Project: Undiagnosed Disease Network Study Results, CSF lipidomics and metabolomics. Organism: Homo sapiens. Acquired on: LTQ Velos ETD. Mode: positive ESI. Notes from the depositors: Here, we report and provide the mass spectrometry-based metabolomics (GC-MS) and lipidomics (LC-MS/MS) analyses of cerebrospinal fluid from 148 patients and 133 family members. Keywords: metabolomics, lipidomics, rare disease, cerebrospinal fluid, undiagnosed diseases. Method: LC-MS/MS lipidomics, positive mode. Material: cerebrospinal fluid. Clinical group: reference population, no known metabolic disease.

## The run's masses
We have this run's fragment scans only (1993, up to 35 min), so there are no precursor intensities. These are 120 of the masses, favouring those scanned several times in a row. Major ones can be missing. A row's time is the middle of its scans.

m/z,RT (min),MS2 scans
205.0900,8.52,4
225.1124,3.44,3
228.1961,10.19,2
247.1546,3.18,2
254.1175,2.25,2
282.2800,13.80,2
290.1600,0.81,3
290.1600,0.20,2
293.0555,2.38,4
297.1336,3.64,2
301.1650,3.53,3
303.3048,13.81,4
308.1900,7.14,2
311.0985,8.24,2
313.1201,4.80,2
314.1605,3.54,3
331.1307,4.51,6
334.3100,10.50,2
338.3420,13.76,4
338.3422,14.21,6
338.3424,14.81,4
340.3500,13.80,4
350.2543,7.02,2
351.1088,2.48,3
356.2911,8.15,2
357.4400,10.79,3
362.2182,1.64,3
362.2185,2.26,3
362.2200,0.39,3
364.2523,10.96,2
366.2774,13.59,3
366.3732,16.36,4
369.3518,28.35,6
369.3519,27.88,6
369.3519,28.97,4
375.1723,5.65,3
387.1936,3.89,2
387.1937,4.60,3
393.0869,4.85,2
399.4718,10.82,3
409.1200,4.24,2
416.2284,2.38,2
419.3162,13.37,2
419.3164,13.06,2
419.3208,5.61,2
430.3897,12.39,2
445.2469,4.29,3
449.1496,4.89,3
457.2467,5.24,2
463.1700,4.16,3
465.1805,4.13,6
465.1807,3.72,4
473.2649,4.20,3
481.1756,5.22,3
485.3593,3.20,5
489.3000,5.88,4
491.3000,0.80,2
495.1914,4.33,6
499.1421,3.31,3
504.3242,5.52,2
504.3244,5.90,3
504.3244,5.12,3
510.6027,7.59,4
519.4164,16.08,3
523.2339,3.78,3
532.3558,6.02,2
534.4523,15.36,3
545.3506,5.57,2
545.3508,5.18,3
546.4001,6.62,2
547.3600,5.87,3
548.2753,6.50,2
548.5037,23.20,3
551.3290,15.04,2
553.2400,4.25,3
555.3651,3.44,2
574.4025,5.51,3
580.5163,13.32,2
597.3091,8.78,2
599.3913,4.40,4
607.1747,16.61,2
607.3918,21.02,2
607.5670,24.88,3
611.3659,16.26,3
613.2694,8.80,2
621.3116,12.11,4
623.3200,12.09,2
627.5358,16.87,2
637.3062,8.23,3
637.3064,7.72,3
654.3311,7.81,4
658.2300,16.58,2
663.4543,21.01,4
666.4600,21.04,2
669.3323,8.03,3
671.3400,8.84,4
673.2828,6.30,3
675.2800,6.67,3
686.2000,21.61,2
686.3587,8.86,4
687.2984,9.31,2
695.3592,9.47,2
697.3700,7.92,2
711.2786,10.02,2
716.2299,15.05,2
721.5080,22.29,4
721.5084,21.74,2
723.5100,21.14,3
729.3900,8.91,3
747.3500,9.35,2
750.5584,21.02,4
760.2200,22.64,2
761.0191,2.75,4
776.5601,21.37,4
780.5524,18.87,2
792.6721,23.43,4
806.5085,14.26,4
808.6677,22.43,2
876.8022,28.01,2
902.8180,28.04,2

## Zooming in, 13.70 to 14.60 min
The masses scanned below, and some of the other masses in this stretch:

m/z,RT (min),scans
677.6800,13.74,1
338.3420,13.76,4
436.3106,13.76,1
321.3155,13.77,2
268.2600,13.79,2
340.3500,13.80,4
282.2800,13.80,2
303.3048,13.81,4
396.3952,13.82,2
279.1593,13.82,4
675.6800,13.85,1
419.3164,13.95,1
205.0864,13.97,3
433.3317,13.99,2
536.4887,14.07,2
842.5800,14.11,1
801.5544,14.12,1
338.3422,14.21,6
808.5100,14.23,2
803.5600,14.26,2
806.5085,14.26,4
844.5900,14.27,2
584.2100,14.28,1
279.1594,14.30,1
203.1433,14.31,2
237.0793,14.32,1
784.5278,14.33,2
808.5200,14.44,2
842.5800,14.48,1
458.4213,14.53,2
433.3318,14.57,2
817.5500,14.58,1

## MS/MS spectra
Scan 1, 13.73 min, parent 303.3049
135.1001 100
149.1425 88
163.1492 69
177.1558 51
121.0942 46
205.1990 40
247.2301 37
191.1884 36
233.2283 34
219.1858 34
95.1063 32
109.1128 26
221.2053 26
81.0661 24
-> The ion is C22H39+. A better scan would help confirm this. Much of the strong signal is not assigned to this ion.

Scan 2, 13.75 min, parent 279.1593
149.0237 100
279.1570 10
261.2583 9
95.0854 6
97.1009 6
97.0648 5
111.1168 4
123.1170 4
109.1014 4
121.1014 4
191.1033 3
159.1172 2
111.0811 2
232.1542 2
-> Tentatively Dibutyl phthalate, CCCCOC(=O)c1ccccc1C(=O)OCCCC or a related isomer (C16H22O4, [M+H]+). (p = 0.50).
Peak assignments:
- 279.1570 C16H23O4+ precursor
- 149.0237 C8H5O3+
- 111.1168 C8H15+
- 97.1009 C7H13+
- 97.0648 C6H9O+
- 95.0854 C7H11+

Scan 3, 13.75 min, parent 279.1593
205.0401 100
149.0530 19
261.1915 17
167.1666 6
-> Tentative composition C16H23O4+. A better scan would help confirm this. Much of the strong signal is not assigned to this ion.

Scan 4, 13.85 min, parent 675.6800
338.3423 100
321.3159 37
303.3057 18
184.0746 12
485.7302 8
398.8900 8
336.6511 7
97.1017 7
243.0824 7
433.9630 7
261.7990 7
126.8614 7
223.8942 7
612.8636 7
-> Tentative composition C44H87N2O2+. A better scan would help confirm this. (p = 0.75).
Peak assignments:
- 338.3423 C22H44NO+
- 321.3159 C22H41O+
- 303.3057 C22H39+
- 97.1017 C7H13+

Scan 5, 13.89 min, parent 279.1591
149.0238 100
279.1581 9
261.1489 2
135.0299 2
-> C16H23O4+; most likely C16H22O4 as [M+H]+. No structure assigned. (p = 0.78).
Peak assignments:
- 279.1581 C16H23O4+ precursor
- 149.0238 C8H5O3+

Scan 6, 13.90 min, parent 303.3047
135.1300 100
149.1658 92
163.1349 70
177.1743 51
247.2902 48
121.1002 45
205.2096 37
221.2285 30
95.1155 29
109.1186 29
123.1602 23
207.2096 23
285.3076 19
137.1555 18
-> The ion is C22H39+. A better scan would help confirm this. Much of the strong signal is not assigned to this ion.

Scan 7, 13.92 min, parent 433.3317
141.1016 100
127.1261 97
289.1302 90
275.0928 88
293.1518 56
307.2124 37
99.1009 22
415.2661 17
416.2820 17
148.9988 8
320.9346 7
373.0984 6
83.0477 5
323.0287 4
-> Tentative composition C27H45O4+. A better scan would help confirm this. Much of the strong signal is not assigned to this ion.

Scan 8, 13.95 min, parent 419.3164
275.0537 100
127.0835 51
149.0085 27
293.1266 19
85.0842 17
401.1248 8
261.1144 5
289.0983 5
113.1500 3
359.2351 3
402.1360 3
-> Tentative composition C26H43O4+. A better scan would help confirm this. Much of the strong signal is not assigned to this ion.

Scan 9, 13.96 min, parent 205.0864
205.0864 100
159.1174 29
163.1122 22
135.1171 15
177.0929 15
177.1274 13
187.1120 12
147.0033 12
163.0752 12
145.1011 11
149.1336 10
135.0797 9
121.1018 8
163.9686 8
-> The ion is C12H13O3+. A better scan would help confirm this.

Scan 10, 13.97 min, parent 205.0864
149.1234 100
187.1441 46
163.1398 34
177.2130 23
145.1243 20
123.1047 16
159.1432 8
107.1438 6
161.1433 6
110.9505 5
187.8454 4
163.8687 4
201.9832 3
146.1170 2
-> Tentative composition C12H13O3+. A better scan would help confirm this. Much of the strong signal is not assigned to this ion.

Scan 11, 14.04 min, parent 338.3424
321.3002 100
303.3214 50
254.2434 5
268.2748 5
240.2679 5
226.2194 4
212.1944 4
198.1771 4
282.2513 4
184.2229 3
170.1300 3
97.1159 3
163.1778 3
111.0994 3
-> Tentative composition C22H44NO+. A better scan would help confirm this.

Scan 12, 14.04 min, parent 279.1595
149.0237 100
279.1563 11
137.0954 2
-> Tentatively Dibutyl phthalate, CCCCOC(=O)c1ccccc1C(=O)OCCCC or a related isomer (C16H22O4, [M+H]+). (p = 0.52). Likely class: Benzene and substituted derivatives.
Possible structures for C16H22O4 [M+H]+ (probability):
- 0.36 Dibutyl phthalate, CCCCOC(=O)c1ccccc1C(=O)OCCCC
- 0.07 Octyl hydrogen phthalate, CCCCCCCCOC(=O)c1ccccc1C(=O)O
- 0.07 Diisobutyl phthalate, CC(C)COC(=O)c1ccccc1C(=O)OCC(C)C
- 0.50 something else
Peak assignments:
- 149.0237 C8H5O3+

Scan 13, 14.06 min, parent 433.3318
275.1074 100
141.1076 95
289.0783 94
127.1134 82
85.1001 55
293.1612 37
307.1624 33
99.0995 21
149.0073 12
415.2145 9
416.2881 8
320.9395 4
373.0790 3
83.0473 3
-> Tentative composition C27H45O4+. A better scan would help confirm this. Much of the strong signal is not assigned to this ion.

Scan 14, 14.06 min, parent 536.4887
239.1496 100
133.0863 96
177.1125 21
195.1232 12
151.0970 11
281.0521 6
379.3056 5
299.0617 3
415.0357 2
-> Fragments with one fitting formula: 151.0970 C6H15O4+, 133.0863 C6H13O3+. Possible markers: 133.0863 (polyethylene glycol unit). No formula scored well. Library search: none.

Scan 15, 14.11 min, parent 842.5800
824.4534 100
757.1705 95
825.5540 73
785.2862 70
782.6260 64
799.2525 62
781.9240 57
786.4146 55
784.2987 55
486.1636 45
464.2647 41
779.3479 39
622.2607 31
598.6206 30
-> Tentative composition C50H76N5O6+. Another ion of the same compound would help confirm this.

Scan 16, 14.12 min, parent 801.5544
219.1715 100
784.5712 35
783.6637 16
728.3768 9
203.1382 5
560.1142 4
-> Tentatively Irganox 3114, CC(C)(C)c1cc(Cn2c(=O)n(Cc3cc(C(C)(C)C)c(O)c(C(C)(C)C)c3)c(=O)n(Cc3cc(C(C)(C)C)c(O)c(C(C)(C)C)c3)c2=O)cc(C(C)(C)C)c1O (C48H69N3O6, [M+NH4]+). A better scan would help confirm this. (p = 0.62).
Possible structures for C48H69N3O6 [M+NH4]+ (probability):
- 0.62 Irganox 3114, CC(C)(C)c1cc(Cn2c(=O)n(Cc3cc(C(C)(C)C)c(O)c(C(C)(C)C)c3)c(=O)n(Cc3cc(C(C)(C)C)c(O)c(C(C)(C)C)c3)c2=O)cc(C(C)(C)C)c1O
- 0.38 something else
Peak assignments:
- 219.1715 C10H23N2O3+

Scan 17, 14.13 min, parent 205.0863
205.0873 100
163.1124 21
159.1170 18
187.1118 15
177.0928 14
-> Tentative composition C12H13O3+. A better scan would help confirm this.

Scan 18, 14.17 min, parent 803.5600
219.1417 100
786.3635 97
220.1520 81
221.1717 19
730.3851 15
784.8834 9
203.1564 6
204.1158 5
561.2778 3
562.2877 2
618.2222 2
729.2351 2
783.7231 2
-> Tentative composition C48H73N4O6+. The selected precursor is its M+2 isotope peak.

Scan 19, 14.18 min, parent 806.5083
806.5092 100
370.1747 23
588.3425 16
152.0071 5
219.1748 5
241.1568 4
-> Tentatively CC(C)Cc1cc(Cn2c(=O)n(Cc3cc(CC(C)C)c(O)c(C(C)(C)C)c3)c(=O)n(Cc3cc(CC(C)C)c(O)c(C(C)(C)C)c3)c2=O)cc(C(C)(C)C)c1O or a related isomer (C48H69N3O6, [M+Na]+). (p = 0.51).
Peak assignments:
- 806.5092 C48H69N3NaO6+ precursor
- 370.1747 C18H25N3NaO4+
- 241.1568 C15H22NaO+
- 219.1748 C15H23O+
- 152.0071 C3H3N3NaO3+

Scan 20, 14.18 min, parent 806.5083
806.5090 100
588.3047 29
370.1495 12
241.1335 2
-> C48H69N3NaO6+; most likely C48H69N3O6 as [M+Na]+. No structure assigned. A better scan would help confirm this. (p = 0.75).
Peak assignments:
- 806.5090 C48H69N3NaO6+ precursor
- 588.3047 C32H43N3NaO6+
- 370.1495 C18H23N2NaO5+•
- 241.1335 C15H17N2O+

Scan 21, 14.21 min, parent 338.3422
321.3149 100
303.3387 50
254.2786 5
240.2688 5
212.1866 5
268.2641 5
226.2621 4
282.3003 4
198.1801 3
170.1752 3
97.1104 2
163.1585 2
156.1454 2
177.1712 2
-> The ion is C22H44NO+. A better scan would help confirm this. (p = 0.96).
Peak assignments:
- 321.3149 C22H41O+ (loss of NH3)
- 268.2641 C17H34NO+ (loss of C5H10)
- 240.2688 C16H34N+ (loss of C6H10O)

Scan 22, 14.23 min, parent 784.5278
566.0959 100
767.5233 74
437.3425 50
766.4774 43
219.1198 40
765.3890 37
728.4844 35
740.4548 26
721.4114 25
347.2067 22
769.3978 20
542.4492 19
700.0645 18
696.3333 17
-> Comes out with scan 19, and together they fit one molecule, C48H69N3O6, as [M+Na]+ there and [M+H]+ here. The ion is then C48H70N3O6+.

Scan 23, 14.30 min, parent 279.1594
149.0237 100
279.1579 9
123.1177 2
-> Tentatively Dibutyl phthalate, CCCCOC(=O)c1ccccc1C(=O)OCCCC or a related isomer (C16H22O4, [M+H]+). (p = 0.51).
Peak assignments:
- 279.1579 C16H23O4+ precursor
- 149.0237 C8H5O3+

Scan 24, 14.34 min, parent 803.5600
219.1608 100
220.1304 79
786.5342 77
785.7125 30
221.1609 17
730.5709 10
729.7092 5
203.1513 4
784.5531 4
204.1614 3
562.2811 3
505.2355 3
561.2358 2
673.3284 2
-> Tentatively Irganox 3114, CC(C)(C)c1cc(Cn2c(=O)n(Cc3cc(C(C)(C)C)c(O)c(C(C)(C)C)c3)c(=O)n(Cc3cc(C(C)(C)C)c(O)c(C(C)(C)C)c3)c2=O)cc(C(C)(C)C)c1O (C48H69N3O6, [M+NH4]+). The selected precursor is its M+2 isotope peak. (p = 0.53)

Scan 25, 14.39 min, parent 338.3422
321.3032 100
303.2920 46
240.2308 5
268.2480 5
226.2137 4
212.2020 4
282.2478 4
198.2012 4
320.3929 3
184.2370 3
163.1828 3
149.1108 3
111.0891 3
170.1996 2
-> Tentative composition C22H44NO+.

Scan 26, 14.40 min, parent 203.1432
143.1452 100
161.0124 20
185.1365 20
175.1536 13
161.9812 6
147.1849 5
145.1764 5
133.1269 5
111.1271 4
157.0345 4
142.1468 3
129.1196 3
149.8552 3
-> Tentative composition C14H19O+. A better scan would help confirm this. Much of the strong signal is not assigned to this ion.

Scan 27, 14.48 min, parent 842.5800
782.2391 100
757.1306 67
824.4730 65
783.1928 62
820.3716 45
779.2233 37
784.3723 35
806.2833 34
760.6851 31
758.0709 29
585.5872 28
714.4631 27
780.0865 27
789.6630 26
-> Tentative composition C50H76N5O6+. Another ion of the same compound would help confirm this.

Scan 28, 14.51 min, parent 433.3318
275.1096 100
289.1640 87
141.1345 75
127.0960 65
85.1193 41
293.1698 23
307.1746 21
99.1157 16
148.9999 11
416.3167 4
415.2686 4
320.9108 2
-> Tentative composition C27H45O4+. A better scan would help confirm this. Much of the strong signal is not assigned to this ion.

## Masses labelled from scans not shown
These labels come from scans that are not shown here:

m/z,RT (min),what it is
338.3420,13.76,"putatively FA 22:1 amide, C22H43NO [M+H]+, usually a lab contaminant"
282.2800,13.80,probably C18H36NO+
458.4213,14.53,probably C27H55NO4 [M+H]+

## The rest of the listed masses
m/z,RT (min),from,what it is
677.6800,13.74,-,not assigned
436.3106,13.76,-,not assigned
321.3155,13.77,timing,"probably [M+H-NH3]+ of the molecule that gives 338.3420 (putatively FA 22:1 amide), usually a lab contaminant"
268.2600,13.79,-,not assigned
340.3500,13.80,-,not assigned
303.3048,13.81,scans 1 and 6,probably C22H39+ (the spectrum may be mixed)
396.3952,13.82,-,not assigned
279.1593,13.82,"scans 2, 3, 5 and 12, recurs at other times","tentatively Dibutyl phthalate or an isomer, C16H22O4 [M+H]+, usually a lab contaminant (perhaps background, or a peak's tail)"
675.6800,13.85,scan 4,tentatively C44H87N2O2+
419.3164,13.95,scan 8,tentatively C26H43O4+ (the spectrum may be mixed)
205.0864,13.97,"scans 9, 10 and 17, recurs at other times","probably C12H13O3+ (perhaps background, or a peak's tail)"
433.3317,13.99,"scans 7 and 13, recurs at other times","tentatively C27H45O4+ (the spectrum may be mixed) (perhaps background, or a peak's tail)"
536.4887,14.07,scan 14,not assigned
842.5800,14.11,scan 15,tentatively C50H76N5O6+
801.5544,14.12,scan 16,"tentatively Irganox 3114, C48H69N3O6 [M+NH4]+, usually a lab contaminant"
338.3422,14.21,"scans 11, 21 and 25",tentatively C22H44NO+
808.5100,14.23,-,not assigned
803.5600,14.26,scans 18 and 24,perhaps an isotope peak of C48H73N4O6+
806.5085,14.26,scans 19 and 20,"tentatively CC(C)Cc1cc(Cn2c(=O)n(Cc3cc(CC(C)C)c(O)c(C(C)(C)C)c3)c(=O)n(Cc3cc(CC(C)C)c(O)c(C(C)(C)C)c3)c2=O)cc(C(C)(C)C)c1O or an isomer, C48H69N3O6 [M+Na]+, usually a lab contaminant"
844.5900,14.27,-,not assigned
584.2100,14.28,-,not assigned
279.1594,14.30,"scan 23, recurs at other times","tentatively Dibutyl phthalate or an isomer, C16H22O4 [M+H]+, usually a lab contaminant (perhaps background, or a peak's tail)"
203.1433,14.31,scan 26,tentatively C14H19O+ (the spectrum may be mixed)
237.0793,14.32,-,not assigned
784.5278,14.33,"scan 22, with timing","probably [M+H]+ of the molecule that gives 806.5085 (C48H69N3O6), usually a lab contaminant"
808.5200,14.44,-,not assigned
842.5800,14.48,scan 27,tentatively C50H76N5O6+
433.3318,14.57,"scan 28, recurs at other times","tentatively C27H45O4+ (the spectrum may be mixed) (perhaps background, or a peak's tail)"
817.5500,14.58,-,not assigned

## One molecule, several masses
- At 13.76 min, 2 masses probably come from one molecule, putatively FA 22:1 amide (C22H43NO), usually a lab contaminant: 338.3420 [M+H]+ and 321.3155 [M+H-NH3]+.
- At 14.26 min, 2 masses probably come from one molecule, tentatively CC(C)Cc1cc(Cn2c(=O)n(Cc3cc(CC(C)C)c(O)c(C(C)(C)C)c3)c(=O)n(Cc3cc(CC(C)C)c(O)c(C(C)(C)C)c3)c2=O)cc(C(C)(C)C)c1O or an isomer (C48H69N3O6), usually a lab contaminant: 806.5085 [M+Na]+ and 784.5278 [M+H]+.